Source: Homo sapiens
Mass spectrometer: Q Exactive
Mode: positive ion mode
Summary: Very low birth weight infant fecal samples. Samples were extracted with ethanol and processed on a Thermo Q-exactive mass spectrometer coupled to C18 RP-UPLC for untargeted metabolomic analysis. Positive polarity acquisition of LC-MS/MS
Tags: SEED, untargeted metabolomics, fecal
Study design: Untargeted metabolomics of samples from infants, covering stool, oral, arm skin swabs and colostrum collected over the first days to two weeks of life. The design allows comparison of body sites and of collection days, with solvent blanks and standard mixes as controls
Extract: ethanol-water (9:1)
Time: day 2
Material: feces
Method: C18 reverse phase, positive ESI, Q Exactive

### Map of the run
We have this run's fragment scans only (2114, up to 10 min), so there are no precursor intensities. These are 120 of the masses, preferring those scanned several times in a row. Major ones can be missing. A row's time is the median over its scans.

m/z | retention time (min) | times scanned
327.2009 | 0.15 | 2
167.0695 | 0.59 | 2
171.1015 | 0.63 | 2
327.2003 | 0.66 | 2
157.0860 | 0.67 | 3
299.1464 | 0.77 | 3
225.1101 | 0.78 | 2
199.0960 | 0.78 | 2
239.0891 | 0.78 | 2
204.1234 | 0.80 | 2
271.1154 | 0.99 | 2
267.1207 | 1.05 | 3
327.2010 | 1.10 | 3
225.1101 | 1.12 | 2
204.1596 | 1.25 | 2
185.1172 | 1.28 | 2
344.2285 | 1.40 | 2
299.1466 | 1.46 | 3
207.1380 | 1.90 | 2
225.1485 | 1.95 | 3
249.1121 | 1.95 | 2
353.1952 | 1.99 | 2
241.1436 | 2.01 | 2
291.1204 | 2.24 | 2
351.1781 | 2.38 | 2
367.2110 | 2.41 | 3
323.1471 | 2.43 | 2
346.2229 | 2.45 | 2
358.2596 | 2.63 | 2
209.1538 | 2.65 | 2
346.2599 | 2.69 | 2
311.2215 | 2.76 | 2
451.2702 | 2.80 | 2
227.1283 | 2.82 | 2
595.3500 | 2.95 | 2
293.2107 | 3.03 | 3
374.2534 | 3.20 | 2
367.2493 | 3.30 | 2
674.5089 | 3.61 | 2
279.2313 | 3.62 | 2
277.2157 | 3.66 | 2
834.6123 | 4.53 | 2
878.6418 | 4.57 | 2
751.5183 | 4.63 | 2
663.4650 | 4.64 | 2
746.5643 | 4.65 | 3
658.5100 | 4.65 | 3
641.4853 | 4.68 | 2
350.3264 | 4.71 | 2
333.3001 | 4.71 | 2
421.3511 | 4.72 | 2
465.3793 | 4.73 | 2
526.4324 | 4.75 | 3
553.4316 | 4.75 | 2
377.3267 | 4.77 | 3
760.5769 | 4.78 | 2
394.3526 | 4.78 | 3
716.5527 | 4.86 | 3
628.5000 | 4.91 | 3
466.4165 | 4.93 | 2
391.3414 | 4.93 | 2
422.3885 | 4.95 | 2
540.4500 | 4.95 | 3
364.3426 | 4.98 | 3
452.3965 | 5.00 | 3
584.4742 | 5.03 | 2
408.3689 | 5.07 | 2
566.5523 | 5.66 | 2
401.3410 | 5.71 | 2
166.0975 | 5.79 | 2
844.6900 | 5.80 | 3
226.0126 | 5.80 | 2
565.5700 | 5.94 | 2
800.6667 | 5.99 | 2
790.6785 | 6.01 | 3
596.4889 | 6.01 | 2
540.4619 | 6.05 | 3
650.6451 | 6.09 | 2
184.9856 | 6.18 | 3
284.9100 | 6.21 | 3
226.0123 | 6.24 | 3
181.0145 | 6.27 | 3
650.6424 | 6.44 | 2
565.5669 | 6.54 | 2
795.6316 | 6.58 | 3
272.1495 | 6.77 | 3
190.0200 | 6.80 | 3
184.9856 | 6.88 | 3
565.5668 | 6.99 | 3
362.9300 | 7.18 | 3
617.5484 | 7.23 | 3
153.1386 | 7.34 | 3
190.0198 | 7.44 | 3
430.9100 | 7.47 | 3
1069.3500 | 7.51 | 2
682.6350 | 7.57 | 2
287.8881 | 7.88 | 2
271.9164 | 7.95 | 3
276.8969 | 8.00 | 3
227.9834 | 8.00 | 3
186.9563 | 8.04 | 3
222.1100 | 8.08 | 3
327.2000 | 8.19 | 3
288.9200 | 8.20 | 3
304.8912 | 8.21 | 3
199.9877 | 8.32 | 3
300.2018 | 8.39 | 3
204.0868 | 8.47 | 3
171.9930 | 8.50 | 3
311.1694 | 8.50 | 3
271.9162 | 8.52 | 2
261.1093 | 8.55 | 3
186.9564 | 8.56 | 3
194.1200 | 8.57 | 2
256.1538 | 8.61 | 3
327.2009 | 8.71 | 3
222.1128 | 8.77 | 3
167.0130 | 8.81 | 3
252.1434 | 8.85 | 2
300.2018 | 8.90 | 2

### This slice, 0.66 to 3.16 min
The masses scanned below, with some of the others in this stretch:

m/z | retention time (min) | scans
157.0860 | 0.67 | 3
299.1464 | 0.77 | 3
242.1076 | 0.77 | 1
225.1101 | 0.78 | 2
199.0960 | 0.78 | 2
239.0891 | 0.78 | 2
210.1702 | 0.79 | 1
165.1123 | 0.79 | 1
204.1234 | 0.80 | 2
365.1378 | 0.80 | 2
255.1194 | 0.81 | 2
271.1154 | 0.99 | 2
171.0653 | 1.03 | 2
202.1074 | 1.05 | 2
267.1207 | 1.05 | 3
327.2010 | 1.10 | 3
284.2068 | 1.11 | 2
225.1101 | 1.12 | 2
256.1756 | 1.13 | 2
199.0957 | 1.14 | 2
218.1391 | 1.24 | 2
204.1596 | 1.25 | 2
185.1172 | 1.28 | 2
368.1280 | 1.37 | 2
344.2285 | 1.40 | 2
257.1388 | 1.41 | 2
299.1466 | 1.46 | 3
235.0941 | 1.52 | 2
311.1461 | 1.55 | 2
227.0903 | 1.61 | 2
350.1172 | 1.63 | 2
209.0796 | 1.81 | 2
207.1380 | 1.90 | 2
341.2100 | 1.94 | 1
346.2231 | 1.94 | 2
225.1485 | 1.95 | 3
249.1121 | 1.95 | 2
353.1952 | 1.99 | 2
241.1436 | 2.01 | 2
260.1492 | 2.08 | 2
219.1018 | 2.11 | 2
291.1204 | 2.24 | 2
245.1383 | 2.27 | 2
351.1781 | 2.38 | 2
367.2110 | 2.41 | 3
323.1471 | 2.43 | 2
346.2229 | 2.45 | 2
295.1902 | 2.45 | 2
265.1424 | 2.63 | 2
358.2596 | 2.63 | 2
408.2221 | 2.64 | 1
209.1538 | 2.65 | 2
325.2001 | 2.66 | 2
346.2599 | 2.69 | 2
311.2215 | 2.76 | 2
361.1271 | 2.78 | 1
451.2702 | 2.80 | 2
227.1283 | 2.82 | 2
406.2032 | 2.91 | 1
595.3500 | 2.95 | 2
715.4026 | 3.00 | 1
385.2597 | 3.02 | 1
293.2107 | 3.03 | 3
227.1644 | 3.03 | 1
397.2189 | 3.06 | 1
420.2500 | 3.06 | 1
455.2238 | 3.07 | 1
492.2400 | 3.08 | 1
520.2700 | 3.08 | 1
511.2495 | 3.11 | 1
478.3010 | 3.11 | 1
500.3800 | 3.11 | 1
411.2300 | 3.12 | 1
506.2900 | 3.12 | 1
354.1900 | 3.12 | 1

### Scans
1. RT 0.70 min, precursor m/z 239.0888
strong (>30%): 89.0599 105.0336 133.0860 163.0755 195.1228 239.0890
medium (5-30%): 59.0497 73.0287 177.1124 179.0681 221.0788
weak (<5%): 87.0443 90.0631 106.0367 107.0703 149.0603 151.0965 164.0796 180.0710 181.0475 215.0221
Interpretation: Ion formula probably C10H16NaO5+. A better scan would help confirm this.
Peaks: 59.0497 = C3H7O+; 73.0287 = C3H5O2+; 87.0443 = C4H7O2+; 89.0599 = C4H9O2+; 105.0336 = C7H5O+; 133.0860 = C6H13O3+; 149.0603 = C9H9O2+; 151.0965 = C6H15O4+; 163.0755 = C10H11O2+; 179.0681 = C8H12NaO3+; 221.0788 = C10H14NaO4+; 239.0890 = precursor

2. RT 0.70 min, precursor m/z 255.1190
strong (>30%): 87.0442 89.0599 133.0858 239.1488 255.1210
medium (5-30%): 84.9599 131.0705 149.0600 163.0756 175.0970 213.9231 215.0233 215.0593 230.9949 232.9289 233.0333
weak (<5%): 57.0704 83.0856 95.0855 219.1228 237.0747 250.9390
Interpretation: Likely formula C11H20O5 ([M+Na]+, ion C11H20NaO5+). A better scan would help confirm this.
Peaks: 57.0704 = C4H9+; 83.0856 = C6H11+; 87.0442 = C4H7O2+; 89.0599 = C4H9O2+; 95.0855 = C7H11+; 131.0705 = C6H11O3+; 133.0858 = C6H13O3+; 149.0600 = C9H9O2+; 163.0756 = C10H11O2+; 175.0970 = C8H15O4+; 219.1228 = C10H19O5+; 255.1210 = precursor

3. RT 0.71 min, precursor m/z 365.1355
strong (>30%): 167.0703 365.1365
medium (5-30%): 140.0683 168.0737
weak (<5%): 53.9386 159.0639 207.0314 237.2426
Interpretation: Ion formula probably C20H22NaO5+. This ion alone may not settle the call.
Peaks: 159.0639 = C5H12NaO4+; 167.0703 = C9H11O3+; 365.1365 = precursor

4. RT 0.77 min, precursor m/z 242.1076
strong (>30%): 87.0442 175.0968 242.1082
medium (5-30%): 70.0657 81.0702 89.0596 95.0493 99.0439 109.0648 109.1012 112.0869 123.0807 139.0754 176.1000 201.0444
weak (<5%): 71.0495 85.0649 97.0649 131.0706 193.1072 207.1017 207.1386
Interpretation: Small ions: 89.0596 C4H9O2+, 81.0702 C6H9+, 70.0657 C4H8N+. Possible markers: 70.0657 (proline immonium). No confident formula. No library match.

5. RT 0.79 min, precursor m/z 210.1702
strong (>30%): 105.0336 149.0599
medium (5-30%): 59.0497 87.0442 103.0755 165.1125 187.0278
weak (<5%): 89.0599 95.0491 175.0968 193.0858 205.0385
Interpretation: Ion formula probably C9H24NO4+. The call may need more than this one scan. Some main peaks are unassigned, so the spectrum may be mixed.

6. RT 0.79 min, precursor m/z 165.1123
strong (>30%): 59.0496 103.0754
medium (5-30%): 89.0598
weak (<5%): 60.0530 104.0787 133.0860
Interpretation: [M+H]+ of C7H16O4, probably Triethylene glycol monomethyl ether, COCCOCCOCCO. Class: Organooxygen compounds.
Candidates for C7H16O4 [M+H]+, with the chance of each: Triethylene glycol monomethyl ether, COCCOCCOCCO: 75%; other: 25%
Peaks: 59.0496 = C3H7O+; 89.0598 = C4H9O2+; 103.0754 = C5H11O2+ (*CCOCCOC)

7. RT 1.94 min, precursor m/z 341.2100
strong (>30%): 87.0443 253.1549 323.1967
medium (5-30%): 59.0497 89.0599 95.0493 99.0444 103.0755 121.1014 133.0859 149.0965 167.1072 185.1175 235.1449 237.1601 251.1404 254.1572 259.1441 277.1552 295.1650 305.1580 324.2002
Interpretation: Small ions: 121.1014 C9H13+, 89.0599 C4H9O2+, 87.0443 C4H7O2+, 59.0497 C3H7O+. Possible markers: 89.0599 (polyethylene glycol unit). Candidate ion formulas, none certain: C15H34O6P+, score 0.43. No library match.

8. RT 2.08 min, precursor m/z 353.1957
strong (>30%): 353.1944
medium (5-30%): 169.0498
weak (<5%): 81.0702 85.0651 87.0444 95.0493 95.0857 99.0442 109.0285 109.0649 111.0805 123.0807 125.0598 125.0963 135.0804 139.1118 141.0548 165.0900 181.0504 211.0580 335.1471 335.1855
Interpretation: C19H29O6+ fits the precursor's mass; [M+H]+ of C19H28O6. Structure not assigned.
Peaks: 81.0702 = C6H9+; 85.0651 = C5H9O+; 87.0444 = C4H7O2+; 95.0493 = C6H7O+; 95.0857 = C7H11+; 99.0442 = C5H7O2+; 109.0285 = C6H5O2+; 109.0649 = C7H9O+; 111.0805 = C7H11O+; 123.0807 = C8H11O+; 125.0598 = C7H9O2+; 125.0963 = C8H13O+; 135.0804 = C9H11O+; 139.1118 = C9H15O+; 141.0548 = C7H9O3+; 169.0498 = C8H9O4+; 181.0504 = C9H9O4+; 335.1855 = C19H27O5+; 353.1944 = precursor

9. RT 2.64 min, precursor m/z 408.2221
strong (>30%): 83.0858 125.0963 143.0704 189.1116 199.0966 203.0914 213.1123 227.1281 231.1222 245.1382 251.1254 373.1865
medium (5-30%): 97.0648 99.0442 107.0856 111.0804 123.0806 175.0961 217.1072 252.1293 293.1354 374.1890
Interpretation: The ion is C18H34NO9+.
Peaks: 83.0858 = C6H11+; 97.0648 = C6H9O+; 99.0442 = C5H7O2+; 107.0856 = C8H11+; 111.0804 = C7H11O+; 123.0806 = C8H11O+; 125.0963 = C8H13O+; 143.0704 = C7H11O3+; 175.0961 = C8H15O4+; 189.1116 = C9H17O4+; 199.0966 = C10H15O4+; 203.0914 = C9H15O5+; 213.1123 = C11H17O4+; 217.1072 = C10H17O5+; 227.1281 = C12H19O4+; 231.1222 = C11H19O5+; 245.1382 = C12H21O5+; 373.1865 = C18H29O8+

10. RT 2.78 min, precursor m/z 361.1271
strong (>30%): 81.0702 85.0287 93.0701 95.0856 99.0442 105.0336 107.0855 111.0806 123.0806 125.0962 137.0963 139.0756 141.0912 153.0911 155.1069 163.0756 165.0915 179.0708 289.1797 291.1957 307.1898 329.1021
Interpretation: Neutral losses: CH4O to 329.1021. Small ions: 107.0855 C8H11+, 95.0856 C7H11+, 93.0701 C7H9+, 85.0287 C4H5O2+, 81.0702 C6H9+. Candidate ion formulas, none certain: C19H21O7+, score 0.23. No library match.

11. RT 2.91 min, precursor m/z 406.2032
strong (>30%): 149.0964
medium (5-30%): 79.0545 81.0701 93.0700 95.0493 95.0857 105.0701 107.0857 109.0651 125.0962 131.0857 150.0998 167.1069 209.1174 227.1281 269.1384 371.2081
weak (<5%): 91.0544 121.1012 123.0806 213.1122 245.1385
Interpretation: The ion is best explained as C22H29FNO5+.
Peaks: 81.0701 = C6H9+; 95.0493 = C6H7O+; 95.0857 = C7H11+; 107.0857 = C8H11+; 121.1012 = C9H13+; 125.0962 = C8H13O+; 245.1385 = C12H21O5+; 269.1384 = C14H21O5+

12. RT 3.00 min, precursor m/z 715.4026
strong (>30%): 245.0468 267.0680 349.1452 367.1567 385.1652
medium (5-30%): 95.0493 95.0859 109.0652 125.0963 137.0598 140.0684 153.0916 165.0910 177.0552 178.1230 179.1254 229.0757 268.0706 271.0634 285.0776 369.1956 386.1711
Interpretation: Small ions: 95.0859 C7H11+. No confident formula. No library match.

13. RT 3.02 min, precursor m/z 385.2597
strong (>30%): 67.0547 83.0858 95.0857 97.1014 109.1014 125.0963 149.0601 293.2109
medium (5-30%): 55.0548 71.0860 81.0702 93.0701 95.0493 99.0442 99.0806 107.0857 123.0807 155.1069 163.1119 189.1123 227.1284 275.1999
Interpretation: Ion formula probably C21H37O6+.
Peaks: 55.0548 = C4H7+; 67.0547 = C5H7+; 71.0860 = C5H11+; 81.0702 = C6H9+; 83.0858 = C6H11+; 93.0701 = C7H9+; 95.0493 = C6H7O+; 95.0857 = C7H11+; 97.1014 = C7H13+; 99.0442 = C5H7O2+; 99.0806 = C6H11O+; 107.0857 = C8H11+; 109.1014 = C8H13+; 123.0807 = C8H11O+; 125.0963 = C8H13O+; 149.0601 = C9H9O2+; 155.1069 = C9H15O2+; 163.1119 = C11H15O+; 189.1123 = C9H17O4+; 227.1284 = C12H19O4+; 275.1999 = C18H27O2+; 293.2109 = C18H29O3+

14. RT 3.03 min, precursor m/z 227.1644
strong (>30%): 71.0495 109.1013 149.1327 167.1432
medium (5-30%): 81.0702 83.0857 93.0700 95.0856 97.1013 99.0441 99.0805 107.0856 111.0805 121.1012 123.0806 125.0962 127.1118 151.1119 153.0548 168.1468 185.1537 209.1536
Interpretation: Likely formula C13H22O3 ([M+H]+, ion C13H23O3+).
Peaks: 71.0495 = C4H7O+; 81.0702 = C6H9+; 83.0857 = C6H11+; 93.0700 = C7H9+; 95.0856 = C7H11+; 97.1013 = C7H13+; 99.0441 = C5H7O2+; 99.0805 = C6H11O+; 107.0856 = C8H11+; 109.1013 = C8H13+; 111.0805 = C7H11O+; 121.1012 = C9H13+; 123.0806 = C8H11O+; 125.0962 = C8H13O+; 127.1118 = C8H15O+; 149.1327 = C11H17+; 151.1119 = C10H15O+; 167.1432 = C11H19O+; 185.1537 = C11H21O2+; 209.1536 = C13H21O2+

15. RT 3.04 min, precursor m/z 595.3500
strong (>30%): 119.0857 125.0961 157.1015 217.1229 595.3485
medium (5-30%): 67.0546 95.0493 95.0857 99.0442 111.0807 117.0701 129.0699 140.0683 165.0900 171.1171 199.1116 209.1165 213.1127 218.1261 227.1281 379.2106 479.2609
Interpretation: Small ions: 171.1171 C13H15+, 157.1015 C12H13+, 129.0699 C10H9+, 119.0857 C9H11+, 117.0701 C9H9+, 95.0857 C7H11+, 67.0546 C5H7+. No confident formula. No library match.

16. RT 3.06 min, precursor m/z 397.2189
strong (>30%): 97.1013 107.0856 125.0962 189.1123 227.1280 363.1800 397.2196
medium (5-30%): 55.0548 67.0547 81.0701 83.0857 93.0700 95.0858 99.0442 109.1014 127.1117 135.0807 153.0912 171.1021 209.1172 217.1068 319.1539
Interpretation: Small ions: 109.1014 C8H13+, 107.0856 C8H11+, 97.1013 C7H13+, 95.0858 C7H11+, 93.0700 C7H9+, 83.0857 C6H11+, 81.0701 C6H9+, 67.0547 C5H7+, 55.0548 C4H7+. Candidate ion formulas, none certain: C19H34NaO7+, score 0.12. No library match.

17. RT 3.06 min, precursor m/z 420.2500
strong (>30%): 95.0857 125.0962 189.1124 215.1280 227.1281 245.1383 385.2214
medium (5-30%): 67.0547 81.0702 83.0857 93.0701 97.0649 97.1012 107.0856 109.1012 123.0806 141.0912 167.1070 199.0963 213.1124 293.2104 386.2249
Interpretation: Small ions: 109.1012 C8H13+, 107.0856 C8H11+, 97.1012 C7H13+, 95.0857 C7H11+, 93.0701 C7H9+, 83.0857 C6H11+, 81.0702 C6H9+, 67.0547 C5H7+. No confident formula. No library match.

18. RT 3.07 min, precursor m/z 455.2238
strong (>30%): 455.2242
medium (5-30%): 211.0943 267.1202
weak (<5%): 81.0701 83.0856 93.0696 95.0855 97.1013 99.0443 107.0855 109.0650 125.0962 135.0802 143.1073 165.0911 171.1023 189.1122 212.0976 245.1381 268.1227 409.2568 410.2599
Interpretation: Ion formula probably C21H36NaO9+.
Peaks: 81.0701 = C6H9+; 83.0856 = C6H11+; 93.0696 = C7H9+; 95.0855 = C7H11+; 97.1013 = C7H13+; 99.0443 = C5H7O2+; 107.0855 = C8H11+; 109.0650 = C7H9O+; 125.0962 = C8H13O+; 135.0802 = C9H11O+; 143.1073 = C8H15O2+; 165.0911 = C10H13O2+; 171.1023 = C9H15O3+; 189.1122 = C9H17O4+; 211.0943 = C9H16NaO4+; 245.1381 = C12H21O5+; 267.1202 = C12H20NaO5+; 455.2242 = precursor

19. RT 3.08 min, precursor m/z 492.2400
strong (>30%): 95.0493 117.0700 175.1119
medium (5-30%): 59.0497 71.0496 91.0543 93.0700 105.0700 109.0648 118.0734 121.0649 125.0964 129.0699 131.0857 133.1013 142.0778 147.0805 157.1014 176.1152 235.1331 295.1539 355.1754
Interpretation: Likely formula C22H34O11 ([M+NH4]+, ion C22H38NO11+).
Peaks: 59.0497 = C3H7O+; 71.0496 = C4H7O+; 91.0543 = C7H7+; 93.0700 = C7H9+; 95.0493 = C6H7O+; 105.0700 = C8H9+; 109.0648 = C7H9O+; 117.0700 = C9H9+; 121.0649 = C8H9O+; 125.0964 = C8H13O+; 129.0699 = C10H9+; 131.0857 = C10H11+; 133.1013 = C10H13+; 147.0805 = C10H11O+; 157.1014 = C12H13+; 175.1119 = C12H15O+; 235.1331 = C14H19O3+; 295.1539 = C16H23O5+; 355.1754 = C18H27O7+

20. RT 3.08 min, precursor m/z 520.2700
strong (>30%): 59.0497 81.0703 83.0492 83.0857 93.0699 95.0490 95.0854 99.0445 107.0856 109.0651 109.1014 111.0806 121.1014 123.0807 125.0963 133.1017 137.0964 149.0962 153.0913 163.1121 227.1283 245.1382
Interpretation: Small ions: 133.1017 C10H13+, 121.1014 C9H13+, 109.1014 C8H13+, 107.0856 C8H11+, 95.0854 C7H11+, 93.0699 C7H9+, 83.0857 C6H11+, 81.0703 C6H9+, 59.0497 C3H7O+. Candidate ion formulas, none certain: C31H38NO6+, score 0.26. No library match.

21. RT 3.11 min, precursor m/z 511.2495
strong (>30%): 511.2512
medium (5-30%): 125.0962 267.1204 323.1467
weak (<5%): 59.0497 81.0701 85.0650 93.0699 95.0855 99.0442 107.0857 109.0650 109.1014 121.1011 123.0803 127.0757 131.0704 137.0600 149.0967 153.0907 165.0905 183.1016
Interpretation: Ion formula probably C24H40NaO10+. This ion alone may not settle the call.
Peaks: 59.0497 = C3H7O+; 81.0701 = C6H9+; 85.0650 = C5H9O+; 93.0699 = C7H9+; 95.0855 = C7H11+; 99.0442 = C5H7O2+; 107.0857 = C8H11+; 109.0650 = C7H9O+; 109.1014 = C8H13+; 121.1011 = C9H13+; 123.0803 = C8H11O+; 125.0962 = C8H13O+; 127.0757 = C7H11O2+; 131.0704 = C6H11O3+; 137.0600 = C8H9O2+; 149.0967 = C10H13O+; 153.0907 = C9H13O2+; 165.0905 = C10H13O2+; 183.1016 = C10H15O3+; 267.1204 = C12H20NaO5+; 323.1467 = C15H24NaO6+; 511.2512 = precursor

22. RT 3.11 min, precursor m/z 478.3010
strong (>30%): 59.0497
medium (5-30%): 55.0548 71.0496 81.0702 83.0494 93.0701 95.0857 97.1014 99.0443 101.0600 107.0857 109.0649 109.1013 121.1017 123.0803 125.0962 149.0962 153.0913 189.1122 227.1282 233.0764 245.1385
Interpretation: Likely formula C23H40O9 ([M+NH4]+, ion C23H44NO9+).
Peaks: 55.0548 = C4H7+; 59.0497 = C3H7O+; 71.0496 = C4H7O+; 81.0702 = C6H9+; 83.0494 = C5H7O+; 93.0701 = C7H9+; 95.0857 = C7H11+; 97.1014 = C7H13+; 99.0443 = C5H7O2+; 101.0600 = C5H9O2+; 107.0857 = C8H11+; 109.0649 = C7H9O+; 109.1013 = C8H13+; 121.1017 = C9H13+; 123.0803 = C8H11O+; 125.0962 = C8H13O+; 149.0962 = C10H13O+; 153.0913 = C9H13O2+; 189.1122 = C9H17O4+; 227.1282 = C12H19O4+; 245.1385 = C12H21O5+

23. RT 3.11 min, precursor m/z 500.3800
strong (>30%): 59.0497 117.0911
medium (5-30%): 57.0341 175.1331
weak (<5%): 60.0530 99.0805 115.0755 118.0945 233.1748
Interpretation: [M+NH4]+ of C24H50O9, probably PPG (8), CC(O)COC(C)COC(C)COC(C)COC(C)COC(C)COC(C)COC(C)CO.
Candidates for C24H50O9 [M+NH4]+, with the chance of each: PPG (8), CC(O)COC(C)COC(C)COC(C)COC(C)COC(C)COC(C)COC(C)CO: 72%; CC(O)COC(C)COC(C)COC(C)COCC(C)OCC(C)OCC(C)OCC(C)O: 6%; other: 22%
Peaks: 57.0341 = C3H5O+; 59.0497 = C3H7O+; 117.0911 = C6H13O2+; 175.1331 = C9H19O3+; 233.1748 = C12H25O4+

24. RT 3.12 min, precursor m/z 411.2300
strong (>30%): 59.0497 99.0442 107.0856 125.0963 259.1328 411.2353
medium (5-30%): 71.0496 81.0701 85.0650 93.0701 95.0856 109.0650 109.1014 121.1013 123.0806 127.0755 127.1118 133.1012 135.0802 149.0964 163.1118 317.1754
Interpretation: Small ions: 133.1012 C10H13+, 121.1013 C9H13+, 109.1014 C8H13+, 107.0856 C8H11+, 95.0856 C7H11+, 93.0701 C7H9+, 81.0701 C6H9+, 59.0497 C3H7O+. Candidate ion formulas, none certain: C22H36O5P+, score 0.14. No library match.

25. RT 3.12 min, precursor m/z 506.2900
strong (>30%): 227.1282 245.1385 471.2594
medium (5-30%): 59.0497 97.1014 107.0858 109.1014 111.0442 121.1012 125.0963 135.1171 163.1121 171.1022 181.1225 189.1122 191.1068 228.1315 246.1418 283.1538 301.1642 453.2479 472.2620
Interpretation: Small ions: 135.1171 C10H15+, 121.1012 C9H13+, 109.1014 C8H13+, 107.0858 C8H11+, 97.1014 C7H13+, 59.0497 C3H7O+. No confident formula. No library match.

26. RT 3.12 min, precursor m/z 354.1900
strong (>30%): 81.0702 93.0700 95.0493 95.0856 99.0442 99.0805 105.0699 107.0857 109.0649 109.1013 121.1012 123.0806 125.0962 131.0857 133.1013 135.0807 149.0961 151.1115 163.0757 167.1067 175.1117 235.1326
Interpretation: The ion is C18H28NO6+. A better scan would help confirm this.
Peaks: 81.0702 = C6H9+; 93.0700 = C7H9+; 95.0493 = C6H7O+; 95.0856 = C7H11+; 99.0442 = C5H7O2+; 99.0805 = C6H11O+; 105.0699 = C8H9+; 107.0857 = C8H11+; 109.0649 = C7H9O+; 109.1013 = C8H13+; 121.1012 = C9H13+; 123.0806 = C8H11O+; 125.0962 = C8H13O+; 131.0857 = C10H11+; 133.1013 = C10H13+; 135.0807 = C9H11O+; 149.0961 = C10H13O+; 151.1115 = C10H15O+; 163.0757 = C10H11O2+; 167.1067 = C10H15O2+; 175.1117 = C12H15O+; 235.1326 = C14H19O3+

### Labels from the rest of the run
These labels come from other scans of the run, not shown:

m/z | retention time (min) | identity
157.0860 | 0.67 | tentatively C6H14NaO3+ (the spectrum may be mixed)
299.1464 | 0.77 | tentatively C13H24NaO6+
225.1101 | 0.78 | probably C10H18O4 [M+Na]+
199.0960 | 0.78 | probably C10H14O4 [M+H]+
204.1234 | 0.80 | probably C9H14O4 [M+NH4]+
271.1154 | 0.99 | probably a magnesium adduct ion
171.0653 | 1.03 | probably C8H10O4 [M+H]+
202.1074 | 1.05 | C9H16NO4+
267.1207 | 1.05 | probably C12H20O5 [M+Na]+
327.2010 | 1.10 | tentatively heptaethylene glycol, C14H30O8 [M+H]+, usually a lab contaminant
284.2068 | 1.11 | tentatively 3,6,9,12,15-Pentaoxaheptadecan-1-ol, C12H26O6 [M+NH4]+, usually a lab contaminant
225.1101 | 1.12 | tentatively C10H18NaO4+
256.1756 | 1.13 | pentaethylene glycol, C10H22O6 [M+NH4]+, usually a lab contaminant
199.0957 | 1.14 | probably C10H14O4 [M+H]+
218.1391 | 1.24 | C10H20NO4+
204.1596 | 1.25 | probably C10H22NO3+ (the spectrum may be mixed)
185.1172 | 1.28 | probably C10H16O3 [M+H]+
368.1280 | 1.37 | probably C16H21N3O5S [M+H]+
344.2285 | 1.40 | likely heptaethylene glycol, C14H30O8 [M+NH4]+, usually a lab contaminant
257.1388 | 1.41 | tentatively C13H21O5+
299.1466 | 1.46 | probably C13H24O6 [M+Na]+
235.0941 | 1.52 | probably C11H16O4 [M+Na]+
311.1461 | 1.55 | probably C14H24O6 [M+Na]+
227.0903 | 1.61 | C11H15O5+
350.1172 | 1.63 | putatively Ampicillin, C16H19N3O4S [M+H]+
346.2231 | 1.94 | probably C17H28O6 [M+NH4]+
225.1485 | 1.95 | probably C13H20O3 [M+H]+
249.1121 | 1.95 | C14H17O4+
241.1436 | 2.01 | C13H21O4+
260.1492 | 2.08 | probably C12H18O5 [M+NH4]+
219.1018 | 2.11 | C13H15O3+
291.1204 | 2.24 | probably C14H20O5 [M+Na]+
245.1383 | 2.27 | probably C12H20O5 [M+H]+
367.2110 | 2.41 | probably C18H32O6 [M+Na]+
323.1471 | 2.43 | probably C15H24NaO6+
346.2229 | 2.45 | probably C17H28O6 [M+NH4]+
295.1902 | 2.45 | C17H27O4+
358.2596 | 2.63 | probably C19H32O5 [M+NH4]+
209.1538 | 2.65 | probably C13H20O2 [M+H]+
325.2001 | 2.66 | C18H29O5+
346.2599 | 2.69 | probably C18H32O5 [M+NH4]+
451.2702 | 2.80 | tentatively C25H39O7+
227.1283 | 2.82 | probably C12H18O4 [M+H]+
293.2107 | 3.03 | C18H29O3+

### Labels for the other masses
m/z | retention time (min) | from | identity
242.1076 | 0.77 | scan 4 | unknown
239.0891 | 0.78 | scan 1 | tentatively C10H16NaO5+
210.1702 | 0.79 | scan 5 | tentatively C9H24NO4+ (the spectrum may be mixed)
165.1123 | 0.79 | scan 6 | likely Triethylene glycol monomethyl ether, C7H16O4 [M+H]+, usually a lab contaminant
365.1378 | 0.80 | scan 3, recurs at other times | tentatively C20H22NaO5+ (perhaps background, or a peak's tail)
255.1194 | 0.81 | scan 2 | probably C11H20O5 [M+Na]+
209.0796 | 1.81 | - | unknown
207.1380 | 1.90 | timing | probably [M+H-H2O]+ of the molecule that gives 225.1485 (C13H20O3)
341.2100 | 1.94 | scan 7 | unknown
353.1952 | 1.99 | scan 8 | probably C19H28O6 [M+H]+
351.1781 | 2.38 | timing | probably [M+Na]+ of the molecule that gives 346.2229 (C17H28O6)
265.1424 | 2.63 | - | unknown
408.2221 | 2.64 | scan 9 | C18H34NO9+
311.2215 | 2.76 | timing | probably [M+H-H2O]+ of the molecule that gives 346.2599 (C18H32O5)
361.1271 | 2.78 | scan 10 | unknown
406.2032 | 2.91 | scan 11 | C22H29FNO5+
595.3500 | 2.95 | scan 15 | unknown
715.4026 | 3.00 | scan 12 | unknown
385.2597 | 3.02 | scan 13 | tentatively C21H37O6+
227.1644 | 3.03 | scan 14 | probably C13H22O3 [M+H]+
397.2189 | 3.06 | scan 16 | unknown
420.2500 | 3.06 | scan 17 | unknown
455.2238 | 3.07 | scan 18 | tentatively C21H36NaO9+
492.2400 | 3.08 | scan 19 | probably C22H34O11 [M+NH4]+
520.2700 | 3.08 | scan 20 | unknown
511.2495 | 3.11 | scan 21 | tentatively C24H40NaO10+
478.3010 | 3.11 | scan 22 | probably C23H40O9 [M+NH4]+
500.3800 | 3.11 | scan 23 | likely PPG (8), C24H50O9 [M+NH4]+, usually a lab contaminant
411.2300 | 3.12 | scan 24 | unknown
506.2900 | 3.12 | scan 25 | unknown
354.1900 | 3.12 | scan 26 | probably C18H28NO6+

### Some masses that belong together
- At 1.95 min, 2 masses probably come from one molecule, C13H20O3: 225.1485 [M+H]+ and 207.1380 [M+H-H2O]+.
- At 2.45 min, 2 masses probably come from one molecule, C17H28O6: 346.2229 [M+NH4]+ and 351.1781 [M+Na]+.
- At 2.69 min, 2 masses probably come from one molecule, C18H32O5: 346.2599 [M+NH4]+ and 311.2215 [M+H-H2O]+.